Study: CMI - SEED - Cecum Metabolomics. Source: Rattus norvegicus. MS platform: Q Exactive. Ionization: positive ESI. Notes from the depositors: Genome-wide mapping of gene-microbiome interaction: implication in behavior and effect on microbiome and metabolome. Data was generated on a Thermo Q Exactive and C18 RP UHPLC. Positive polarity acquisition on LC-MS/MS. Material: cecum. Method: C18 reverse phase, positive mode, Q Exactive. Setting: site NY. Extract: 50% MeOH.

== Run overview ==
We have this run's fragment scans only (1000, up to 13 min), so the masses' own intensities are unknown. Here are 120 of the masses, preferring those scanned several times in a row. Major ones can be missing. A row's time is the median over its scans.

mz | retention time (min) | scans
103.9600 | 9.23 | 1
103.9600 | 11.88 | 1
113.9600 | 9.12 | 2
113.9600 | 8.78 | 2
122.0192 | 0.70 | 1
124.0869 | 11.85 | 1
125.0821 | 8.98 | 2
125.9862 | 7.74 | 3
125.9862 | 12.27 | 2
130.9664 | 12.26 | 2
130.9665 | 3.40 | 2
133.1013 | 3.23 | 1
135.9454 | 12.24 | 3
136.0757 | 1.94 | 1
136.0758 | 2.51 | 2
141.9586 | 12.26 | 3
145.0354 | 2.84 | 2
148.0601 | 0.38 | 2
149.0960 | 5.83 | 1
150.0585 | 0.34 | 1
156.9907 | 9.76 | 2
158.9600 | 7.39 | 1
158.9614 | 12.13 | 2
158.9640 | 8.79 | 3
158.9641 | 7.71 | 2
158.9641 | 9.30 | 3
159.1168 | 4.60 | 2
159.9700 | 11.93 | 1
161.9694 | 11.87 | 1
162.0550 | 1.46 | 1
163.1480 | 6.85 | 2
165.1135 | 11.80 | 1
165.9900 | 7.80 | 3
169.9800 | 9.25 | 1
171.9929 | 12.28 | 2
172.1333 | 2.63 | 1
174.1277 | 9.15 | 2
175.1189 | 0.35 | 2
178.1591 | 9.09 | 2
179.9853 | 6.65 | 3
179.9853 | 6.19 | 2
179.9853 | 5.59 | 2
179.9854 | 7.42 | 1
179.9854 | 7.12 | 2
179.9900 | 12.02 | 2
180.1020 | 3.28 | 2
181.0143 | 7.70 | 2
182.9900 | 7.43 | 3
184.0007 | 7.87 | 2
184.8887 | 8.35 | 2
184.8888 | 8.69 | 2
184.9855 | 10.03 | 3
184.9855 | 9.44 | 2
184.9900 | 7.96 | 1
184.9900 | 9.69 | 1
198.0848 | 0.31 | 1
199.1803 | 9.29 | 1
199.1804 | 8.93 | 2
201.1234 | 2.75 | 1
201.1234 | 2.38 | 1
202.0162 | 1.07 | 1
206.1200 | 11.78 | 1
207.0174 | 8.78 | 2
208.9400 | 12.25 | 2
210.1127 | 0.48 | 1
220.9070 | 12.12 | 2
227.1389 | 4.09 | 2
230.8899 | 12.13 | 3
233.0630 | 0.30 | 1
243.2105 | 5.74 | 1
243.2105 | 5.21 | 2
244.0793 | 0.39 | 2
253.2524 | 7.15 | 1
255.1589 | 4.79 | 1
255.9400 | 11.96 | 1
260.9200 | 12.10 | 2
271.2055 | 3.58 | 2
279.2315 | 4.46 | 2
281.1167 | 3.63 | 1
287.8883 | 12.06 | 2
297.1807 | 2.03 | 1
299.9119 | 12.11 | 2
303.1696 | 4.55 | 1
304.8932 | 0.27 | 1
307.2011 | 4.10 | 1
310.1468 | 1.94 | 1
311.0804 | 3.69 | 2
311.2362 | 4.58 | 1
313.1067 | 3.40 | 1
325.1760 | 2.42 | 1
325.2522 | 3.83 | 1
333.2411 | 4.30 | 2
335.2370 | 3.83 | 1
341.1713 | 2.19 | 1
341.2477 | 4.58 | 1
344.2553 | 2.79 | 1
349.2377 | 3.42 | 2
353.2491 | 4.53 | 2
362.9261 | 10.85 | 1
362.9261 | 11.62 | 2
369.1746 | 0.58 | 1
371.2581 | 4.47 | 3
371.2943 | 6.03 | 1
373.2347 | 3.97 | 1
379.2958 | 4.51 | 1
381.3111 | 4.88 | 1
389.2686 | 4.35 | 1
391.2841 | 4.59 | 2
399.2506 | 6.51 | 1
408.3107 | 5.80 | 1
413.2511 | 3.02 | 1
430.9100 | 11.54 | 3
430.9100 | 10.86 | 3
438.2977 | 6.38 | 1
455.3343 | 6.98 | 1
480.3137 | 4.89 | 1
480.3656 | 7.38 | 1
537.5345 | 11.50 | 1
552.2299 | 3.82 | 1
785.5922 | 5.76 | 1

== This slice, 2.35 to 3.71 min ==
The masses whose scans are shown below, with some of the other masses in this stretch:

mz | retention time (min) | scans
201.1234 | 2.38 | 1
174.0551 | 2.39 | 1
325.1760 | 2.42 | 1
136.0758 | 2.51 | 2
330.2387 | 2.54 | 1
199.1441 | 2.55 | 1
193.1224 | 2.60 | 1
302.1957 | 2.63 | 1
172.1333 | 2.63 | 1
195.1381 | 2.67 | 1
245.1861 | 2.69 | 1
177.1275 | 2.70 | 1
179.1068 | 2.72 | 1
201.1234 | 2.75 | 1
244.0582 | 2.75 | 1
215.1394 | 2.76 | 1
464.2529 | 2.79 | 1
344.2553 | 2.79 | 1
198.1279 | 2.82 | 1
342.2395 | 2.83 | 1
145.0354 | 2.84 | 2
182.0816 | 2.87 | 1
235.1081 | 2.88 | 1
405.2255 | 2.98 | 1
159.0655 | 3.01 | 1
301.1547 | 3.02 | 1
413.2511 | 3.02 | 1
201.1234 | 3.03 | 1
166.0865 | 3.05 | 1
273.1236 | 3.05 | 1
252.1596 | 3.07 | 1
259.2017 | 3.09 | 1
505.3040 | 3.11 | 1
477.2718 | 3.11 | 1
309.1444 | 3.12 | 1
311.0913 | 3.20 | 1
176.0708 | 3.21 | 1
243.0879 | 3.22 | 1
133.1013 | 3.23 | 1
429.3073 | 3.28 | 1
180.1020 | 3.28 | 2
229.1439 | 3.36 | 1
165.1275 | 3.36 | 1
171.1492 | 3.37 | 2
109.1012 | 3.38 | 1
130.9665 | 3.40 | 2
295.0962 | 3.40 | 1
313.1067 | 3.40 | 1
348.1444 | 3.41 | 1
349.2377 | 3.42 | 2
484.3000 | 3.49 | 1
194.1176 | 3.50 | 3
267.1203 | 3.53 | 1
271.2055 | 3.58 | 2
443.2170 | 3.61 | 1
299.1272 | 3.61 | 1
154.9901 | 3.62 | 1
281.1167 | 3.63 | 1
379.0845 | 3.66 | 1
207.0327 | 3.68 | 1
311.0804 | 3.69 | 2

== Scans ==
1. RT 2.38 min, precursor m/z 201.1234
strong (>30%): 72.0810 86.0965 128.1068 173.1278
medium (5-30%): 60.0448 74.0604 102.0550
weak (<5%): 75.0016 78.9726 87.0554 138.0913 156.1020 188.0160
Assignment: Composition C9H17N2O3+; not identified further. (p = 1.00). Likely class: Carboxylic acids and derivatives.
Annotated peaks:
- 60.0448 = C2H6NO+
- 72.0810 = C4H10N+
- 74.0604 = C3H8NO+
- 86.0965 = C5H12N+
- 87.0554 = C3H7N2O+
- 102.0550 = C4H8NO2+
- 128.1068 = C7H14NO+
- 138.0913 = C8H12NO+
- 156.1020 = C8H14NO2+
- 173.1278 = C8H17N2O2+

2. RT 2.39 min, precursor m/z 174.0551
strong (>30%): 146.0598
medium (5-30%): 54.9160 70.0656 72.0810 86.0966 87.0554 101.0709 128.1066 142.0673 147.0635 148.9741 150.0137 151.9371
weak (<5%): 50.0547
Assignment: Composition C10H8NO2+; not identified further. A better scan would help confirm this. (p = 0.97).
Chance of each structure:
- 0.08 N-Phenylmaleimide, O=C1C=CC(=O)N1c1ccccc1 as [M+H]+
- 0.05 (2-oxo-2,3-dihydro-1H-indol-3-yl)acetic acid, O=C(O)CC1C(O)=Nc2ccccc21 as [M+H-H2O]+
- 0.87 not listed
Annotated peaks:
- 146.0598 = C9H8NO+

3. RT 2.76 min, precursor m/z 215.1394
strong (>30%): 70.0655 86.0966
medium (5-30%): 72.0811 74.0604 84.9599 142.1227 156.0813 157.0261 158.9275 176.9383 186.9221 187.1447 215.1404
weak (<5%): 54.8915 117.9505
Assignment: Likely formula C10H18N2O3 ([M+H]+, ion C10H19N2O3+). (p = 0.91). Likely class: Carboxylic acids and derivatives.
Annotated peaks:
- 70.0655 = C4H8N+
- 72.0811 = C4H10N+
- 74.0604 = C3H8NO+
- 86.0966 = C5H12N+
- 142.1227 = C8H16NO+
- 187.1447 = C9H19N2O2+
- 215.1404 = C10H19N2O3+ precursor

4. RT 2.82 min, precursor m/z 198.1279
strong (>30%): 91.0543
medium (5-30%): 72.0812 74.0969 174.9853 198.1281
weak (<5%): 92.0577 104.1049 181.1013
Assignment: Composition C14H16N+; not identified further. (p = 1.00). Likely class: Benzene and substituted derivatives.
Annotated peaks:
- 72.0812 = C4H10N+
- 91.0543 = C7H7+
- 198.1281 = C14H16N+ precursor

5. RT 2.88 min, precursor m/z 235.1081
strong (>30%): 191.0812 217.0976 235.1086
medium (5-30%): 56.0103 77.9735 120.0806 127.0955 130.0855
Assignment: Likely formula C12H14N2O3 ([M+H]+, ion C12H15N2O3+). (p = 0.88).
Annotated peaks:
- 120.0806 = C8H10N+
- 130.0855 = C6H12NO2+
- 191.0812 = C10H11N2O2+
- 217.0976 = C12H13N2O2+
- 235.1086 = C12H15N2O3+ precursor

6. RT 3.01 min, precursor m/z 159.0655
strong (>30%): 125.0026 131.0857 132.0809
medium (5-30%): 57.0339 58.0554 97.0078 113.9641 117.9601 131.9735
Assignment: Reads as inorganic or metal-containing ion. A better scan would help confirm this. (p = 0.73)

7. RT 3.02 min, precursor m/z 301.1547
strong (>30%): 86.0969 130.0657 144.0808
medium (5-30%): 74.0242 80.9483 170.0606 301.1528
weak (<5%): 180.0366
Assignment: Composition C17H21N2O3+; not identified further. (p = 0.99).
Annotated peaks:
- 74.0242 = C2H4NO2+
- 86.0969 = C5H12N+
- 130.0657 = C9H8N+
- 144.0808 = C10H10N+
- 170.0606 = C11H8NO+
- 301.1528 = C17H21N2O3+ precursor

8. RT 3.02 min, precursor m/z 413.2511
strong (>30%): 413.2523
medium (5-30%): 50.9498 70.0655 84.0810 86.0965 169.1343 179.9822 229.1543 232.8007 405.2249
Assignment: Low-mass fragments fit 169.1343 C9H17N2O+, 86.0965 C5H12N+, 84.0810 C5H10N+, 70.0655 C4H8N+. No formula scored well. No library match.

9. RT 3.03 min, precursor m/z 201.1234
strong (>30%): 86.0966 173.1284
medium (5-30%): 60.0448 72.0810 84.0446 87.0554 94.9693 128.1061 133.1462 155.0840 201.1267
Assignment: Likely formula C9H16N2O3 ([M+H]+, ion C9H17N2O3+). (p = 0.86). Likely class: Carboxylic acids and derivatives.
Chance of each structure for C9H16N2O3 [M+H]+:
- 0.21 Cyclo-(Ile-Ser), CCC(C)C1NC(=O)C(CO)NC1=O
- 0.19 CC(C)CC1N=C(O)C(CO)N=C1O
- 0.60 not listed
Annotated peaks:
- 60.0448 = C2H6NO+
- 72.0810 = C4H10N+
- 84.0446 = C4H6NO+
- 86.0966 = C5H12N+
- 87.0554 = C3H7N2O+
- 128.1061 = C7H14NO+
- 173.1284 = C8H17N2O2+

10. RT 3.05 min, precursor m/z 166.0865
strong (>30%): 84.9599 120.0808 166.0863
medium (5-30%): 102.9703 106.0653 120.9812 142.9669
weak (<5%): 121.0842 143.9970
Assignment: Composition C9H12NO2+; not identified further. Some main peaks are unassigned, so the spectrum may be mixed.

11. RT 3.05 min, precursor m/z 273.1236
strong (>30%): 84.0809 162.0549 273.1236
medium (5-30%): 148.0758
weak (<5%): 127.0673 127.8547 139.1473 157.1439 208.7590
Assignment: Composition C15H17N2O3+; not identified further. (p = 0.97).
Chance of each structure for C15H16N2O3 [M+H]+:
- 0.10 N-(2-oxochromen-6-yl)piperidine-2-carboxamide, O=C(Nc1ccc2oc(=O)ccc2c1)C1CCCCN1
- 0.90 not listed
Annotated peaks:
- 84.0809 = C5H10N+
- 148.0758 = C9H10NO+
- 162.0549 = C9H8NO2+
- 273.1236 = C15H17N2O3+ precursor

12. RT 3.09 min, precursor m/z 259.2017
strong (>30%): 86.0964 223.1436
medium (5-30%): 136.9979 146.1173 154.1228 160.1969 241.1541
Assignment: [M+H]+ of C13H26N2O3; probably Leu-leu-ome, COC(=O)C(CC(C)C)NC(=O)C(N)CC(C)C or a near isomer. (p = 0.72). Likely class: Carboxylic acids and derivatives.
Chance of each structure for C13H26N2O3 [M+H]+:
- 0.48 Leu-leu-ome, COC(=O)C(CC(C)C)NC(=O)C(N)CC(C)C
- 0.52 not listed
Annotated peaks:
- 86.0964 = C5H12N+
- 146.1173 = C7H16NO2+
- 154.1228 = C9H16NO+

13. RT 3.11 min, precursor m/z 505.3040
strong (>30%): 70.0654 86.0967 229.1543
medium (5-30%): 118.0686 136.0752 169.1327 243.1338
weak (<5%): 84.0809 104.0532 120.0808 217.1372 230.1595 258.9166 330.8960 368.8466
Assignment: [M+H]+ of C26H40N4O6; a weak lead is CCC(C)C(NC(=O)C1CCCN1C(=O)C(NC(=O)C(N)Cc1ccc(O)cc1)C(C)CC)C(=O)O or something close to it. (p = 0.53).
Annotated peaks:
- 70.0654 = C4H8N+
- 86.0967 = C5H12N+
- 136.0752 = C8H10NO+
- 169.1327 = C9H17N2O+
- 229.1543 = C11H21N2O3+
- 243.1338 = C11H19N2O4+

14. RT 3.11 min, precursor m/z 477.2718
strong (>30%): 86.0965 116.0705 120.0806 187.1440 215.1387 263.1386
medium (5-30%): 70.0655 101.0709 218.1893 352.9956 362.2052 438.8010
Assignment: Likely formula C24H36N4O6 ([M+H]+, ion C24H37N4O6+). (p = 0.99). Likely class: Polypeptides.
Chance of each structure for C24H36N4O6 [M+H]+:
- 0.19 CCC(C)C(NC(=O)C(N)C(C)O)C(=O)NC(Cc1ccccc1)C(=O)N1CCCC1C(=O)O (in silico)
- 0.03 CC(C)CC(NC(=O)C(N)C(C)O)C(=O)NC(Cc1ccccc1)C(=O)N1CCCC1C(=O)O (in silico)
- 0.78 not listed
Annotated peaks:
- 70.0655 = C4H8N+
- 86.0965 = C5H12N+
- 101.0709 = C4H9N2O+
- 116.0705 = C5H10NO2+
- 120.0806 = C8H10N+
- 187.1440 = C9H19N2O2+
- 215.1387 = C10H19N2O3+
- 263.1386 = C14H19N2O3+

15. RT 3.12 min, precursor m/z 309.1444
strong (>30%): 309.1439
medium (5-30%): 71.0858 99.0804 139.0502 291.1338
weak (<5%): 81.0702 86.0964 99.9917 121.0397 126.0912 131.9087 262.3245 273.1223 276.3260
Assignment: Likely formula C15H20N2O5 ([M+H]+, ion C15H21N2O5+). (p = 0.94).
Annotated peaks:
- 71.0858 = C5H11+
- 99.0804 = C6H11O+
- 121.0397 = C6H5N2O+
- 126.0912 = C7H12NO+
- 139.0502 = C6H7N2O2+
- 273.1223 = C15H17N2O3+
- 291.1338 = C15H19N2O4+
- 309.1439 = C15H21N2O5+ precursor

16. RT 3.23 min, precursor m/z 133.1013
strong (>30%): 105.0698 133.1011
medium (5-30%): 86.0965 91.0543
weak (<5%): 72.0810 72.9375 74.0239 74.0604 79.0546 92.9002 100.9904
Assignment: Neutral losses: C2H4 to 105.0698, C3H6 to 91.0543. Low-mass fragments fit 105.0698 C8H9+, 91.0543 C7H7+, 79.0546 C6H7+. No formula scored well. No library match.

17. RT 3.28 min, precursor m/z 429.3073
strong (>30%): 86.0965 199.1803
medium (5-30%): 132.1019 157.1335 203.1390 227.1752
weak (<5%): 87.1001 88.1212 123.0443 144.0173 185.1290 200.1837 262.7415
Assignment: Likely formula C21H40N4O5 ([M+H]+, ion C21H41N4O5+). (p = 0.98). Likely class: Polypeptides.
Annotated peaks:
- 86.0965 = C5H12N+
- 132.1019 = C6H14NO2+
- 157.1335 = C8H17N2O+
- 199.1803 = C11H23N2O+
- 203.1390 = C9H19N2O3+
- 227.1752 = C12H23N2O2+

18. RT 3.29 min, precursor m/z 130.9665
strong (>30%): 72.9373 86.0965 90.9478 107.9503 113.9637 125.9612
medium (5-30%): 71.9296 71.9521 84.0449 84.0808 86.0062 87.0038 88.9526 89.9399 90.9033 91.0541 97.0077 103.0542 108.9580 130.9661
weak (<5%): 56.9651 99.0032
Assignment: Reads as iron adduct ion (FeC2H5NO2+). (p = 0.97)

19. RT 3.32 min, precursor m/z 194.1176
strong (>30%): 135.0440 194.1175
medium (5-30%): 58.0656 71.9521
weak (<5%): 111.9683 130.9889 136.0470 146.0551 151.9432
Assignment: Tentatively (4-carboxyphenyl)methyl-trimethylazanium, C[N+](C)(C)Cc1ccc(C(=O)O)cc1 (C11H16NO2, [M]+). (p = 0.57).
Chance of each structure for C11H16NO2 [M]+:
- 0.57 (4-carboxyphenyl)methyl-trimethylazanium, C[N+](C)(C)Cc1ccc(C(=O)O)cc1
- 0.06 (3-carboxyphenyl)methyl-trimethylazanium, C[N+](C)(C)Cc1cccc(C(=O)O)c1
- 0.37 not listed
Annotated peaks:
- 58.0656 = C3H8N+
- 135.0440 = C8H7O2+
- 194.1175 = C11H16NO2+ precursor

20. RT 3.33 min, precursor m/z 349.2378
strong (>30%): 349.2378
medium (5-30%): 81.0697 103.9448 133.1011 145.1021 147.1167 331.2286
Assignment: Likely formula C21H32O4 ([M+H]+, ion C21H33O4+). (p = 0.82).
Chance of each structure for C21H32O4 [M+H]+:
- 0.41 CC(=O)C1(O)CCC2C3CCC4CC(O)CCC4(C)C3C(=O)CC21C
- 0.07 CC12CCC3C(CCC4CC5(CCC43C)OCCO5)C1CC(O)C2=O
- 0.07 CC(=O)OC1CCC2(CO)C(CCC3C4CCC(=O)C4(C)CCC32)C1
- 0.06 CC(=O)OOC1CCC2(C)C(CCC3C4CCC(=O)C4(C)CCC32)C1
- 0.39 not listed
Annotated peaks:
- 81.0697 = C6H9+
- 133.1011 = C10H13+
- 145.1021 = C11H13+
- 147.1167 = C11H15+
- 349.2378 = C21H33O4+ precursor

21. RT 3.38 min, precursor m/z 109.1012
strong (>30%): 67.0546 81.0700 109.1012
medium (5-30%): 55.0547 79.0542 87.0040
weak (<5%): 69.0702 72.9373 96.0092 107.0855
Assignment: Composition C8H13+; not identified further. (p = 1.00).
Annotated peaks:
- 55.0547 = C4H7+
- 67.0546 = C5H7+
- 79.0542 = C6H7+
- 81.0700 = C6H9+
- 109.1012 = C8H13+ precursor

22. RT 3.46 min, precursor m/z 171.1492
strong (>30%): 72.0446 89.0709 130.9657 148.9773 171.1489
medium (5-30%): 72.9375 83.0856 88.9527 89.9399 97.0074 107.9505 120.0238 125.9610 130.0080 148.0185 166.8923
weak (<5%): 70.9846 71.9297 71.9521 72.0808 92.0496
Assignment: Ion formula probably C9H19N2O+.

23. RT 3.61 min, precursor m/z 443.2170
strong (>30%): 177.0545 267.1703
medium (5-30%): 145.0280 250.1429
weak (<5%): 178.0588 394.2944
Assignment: Composition C24H31N2O6+; not identified further. (p = 0.95). Likely class: Cinnamic acids and derivatives.
Annotated peaks:
- 145.0280 = C9H5O2+
- 177.0545 = C10H9O3+
- 250.1429 = C14H20NO3+
- 267.1703 = C14H23N2O3+

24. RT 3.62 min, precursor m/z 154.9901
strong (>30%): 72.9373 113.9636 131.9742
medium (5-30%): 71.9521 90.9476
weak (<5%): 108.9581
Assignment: Reads as inorganic or metal-containing ion. (p = 0.80)

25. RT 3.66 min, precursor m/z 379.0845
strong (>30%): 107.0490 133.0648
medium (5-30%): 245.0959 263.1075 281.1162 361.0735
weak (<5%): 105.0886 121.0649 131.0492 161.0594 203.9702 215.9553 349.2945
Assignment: [M+H]+ of C18H18O7S; a weak lead is Enterolactone 3''-sulfate, O=C1OCC(Cc2cccc(OS(=O)(=O)O)c2)C1Cc1cccc(O)c1 or something close to it. (p = 0.52).
Annotated peaks:
- 107.0490 = C7H7O+
- 121.0649 = C8H9O+
- 133.0648 = C9H9O+
- 161.0594 = C10H9O2+
- 281.1162 = C18H17O3+
- 361.0735 = C18H17O6S+

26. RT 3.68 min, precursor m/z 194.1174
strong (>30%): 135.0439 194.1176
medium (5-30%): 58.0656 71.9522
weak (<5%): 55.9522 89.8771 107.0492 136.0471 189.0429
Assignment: Tentatively (4-carboxyphenyl)methyl-trimethylazanium, C[N+](C)(C)Cc1ccc(C(=O)O)cc1 (C11H16NO2, [M]+). (p = 0.57).
Chance of each structure for C11H16NO2 [M]+:
- 0.57 (4-carboxyphenyl)methyl-trimethylazanium, C[N+](C)(C)Cc1ccc(C(=O)O)cc1
- 0.06 (3-carboxyphenyl)methyl-trimethylazanium, C[N+](C)(C)Cc1cccc(C(=O)O)c1
- 0.37 not listed
Annotated peaks:
- 58.0656 = C3H8N+
- 107.0492 = C7H7O+
- 135.0439 = C8H7O2+
- 194.1176 = C11H16NO2+ precursor

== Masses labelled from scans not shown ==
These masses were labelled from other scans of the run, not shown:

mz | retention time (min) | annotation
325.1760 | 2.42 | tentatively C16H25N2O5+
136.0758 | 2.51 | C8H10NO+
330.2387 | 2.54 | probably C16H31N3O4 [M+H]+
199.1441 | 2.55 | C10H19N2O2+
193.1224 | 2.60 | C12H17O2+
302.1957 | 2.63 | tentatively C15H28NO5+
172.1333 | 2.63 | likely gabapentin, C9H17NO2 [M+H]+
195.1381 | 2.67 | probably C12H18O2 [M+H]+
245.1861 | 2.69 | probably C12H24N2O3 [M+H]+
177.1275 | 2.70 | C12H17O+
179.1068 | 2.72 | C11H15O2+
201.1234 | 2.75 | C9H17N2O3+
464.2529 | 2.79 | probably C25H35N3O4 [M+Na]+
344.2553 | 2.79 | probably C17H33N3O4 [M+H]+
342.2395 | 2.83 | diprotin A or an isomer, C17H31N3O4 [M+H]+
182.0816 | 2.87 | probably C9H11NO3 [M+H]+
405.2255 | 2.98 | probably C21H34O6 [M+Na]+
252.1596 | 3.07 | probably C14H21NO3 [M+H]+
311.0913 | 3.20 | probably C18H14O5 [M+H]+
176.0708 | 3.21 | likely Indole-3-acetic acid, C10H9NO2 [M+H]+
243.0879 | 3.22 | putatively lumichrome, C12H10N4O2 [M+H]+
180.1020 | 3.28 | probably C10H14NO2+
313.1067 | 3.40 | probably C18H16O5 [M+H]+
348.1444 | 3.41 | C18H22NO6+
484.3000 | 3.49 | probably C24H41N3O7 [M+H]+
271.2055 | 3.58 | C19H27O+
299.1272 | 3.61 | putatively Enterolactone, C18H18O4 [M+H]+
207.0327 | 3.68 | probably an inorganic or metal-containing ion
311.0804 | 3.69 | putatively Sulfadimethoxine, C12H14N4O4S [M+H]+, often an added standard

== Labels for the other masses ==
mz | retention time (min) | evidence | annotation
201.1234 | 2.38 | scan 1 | C9H17N2O3+
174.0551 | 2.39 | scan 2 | probably C10H8NO2+
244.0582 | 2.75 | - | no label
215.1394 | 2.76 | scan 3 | probably C10H18N2O3 [M+H]+
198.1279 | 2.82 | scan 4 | C14H16N+
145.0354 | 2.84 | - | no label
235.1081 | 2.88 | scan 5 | probably C12H14N2O3 [M+H]+
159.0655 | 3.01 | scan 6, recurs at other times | probably an inorganic or metal-containing ion (perhaps background, or a peak's tail)
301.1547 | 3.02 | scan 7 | C17H21N2O3+
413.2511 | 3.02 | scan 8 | no label
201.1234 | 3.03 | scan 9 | probably C9H16N2O3 [M+H]+
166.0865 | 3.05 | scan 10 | probably C9H12NO2+ (the spectrum may be mixed)
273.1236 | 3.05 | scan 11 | C15H17N2O3+
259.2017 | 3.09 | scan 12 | likely Leu-leu-ome or an isomer, C13H26N2O3 [M+H]+
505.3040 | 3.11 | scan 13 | tentatively CCC(C)C(NC(=O)C1CCCN1C(=O)C(NC(=O)C(N)Cc1ccc(O)cc1)C(C)CC)C(=O)O or an isomer, C26H40N4O6 [M+H]+
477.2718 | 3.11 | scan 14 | probably C24H36N4O6 [M+H]+
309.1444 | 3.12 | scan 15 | probably C15H20N2O5 [M+H]+
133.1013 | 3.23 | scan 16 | no label
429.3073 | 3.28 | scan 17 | probably C21H40N4O5 [M+H]+
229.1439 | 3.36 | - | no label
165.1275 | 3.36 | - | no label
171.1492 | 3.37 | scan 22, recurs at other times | tentatively C9H19N2O+ (perhaps background, or a peak's tail)
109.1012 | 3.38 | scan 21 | C8H13+
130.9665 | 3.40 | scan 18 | probably an iron adduct ion
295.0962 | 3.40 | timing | probably [M+H-H2O]+ of the molecule that gives 313.1067 (C18H16O5)
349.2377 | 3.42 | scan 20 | probably C21H32O4 [M+H]+
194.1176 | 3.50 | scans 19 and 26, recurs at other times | tentatively (4-carboxyphenyl)methyl-trimethylazanium, C11H16NO2 [M]+, usually a lab contaminant (perhaps background, or a peak's tail)
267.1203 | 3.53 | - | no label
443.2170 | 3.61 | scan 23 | C24H31N2O6+
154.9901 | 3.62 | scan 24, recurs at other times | probably an inorganic or metal-containing ion (perhaps background, or a peak's tail)
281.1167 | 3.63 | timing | probably [M+H-H2O]+ of the molecule that gives 299.1272 (putatively Enterolactone)
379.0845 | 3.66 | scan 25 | tentatively Enterolactone 3''-sulfate or an isomer, C18H18O7S [M+H]+

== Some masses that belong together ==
- At 3.40 min, 2 masses probably come from one molecule, C18H16O5: 313.1067 [M+H]+ and 295.0962 [M+H-H2O]+.
- At 3.61 min, 2 masses probably come from one molecule, putatively Enterolactone (C18H18O4): 299.1272 [M+H]+ and 281.1167 [M+H-H2O]+.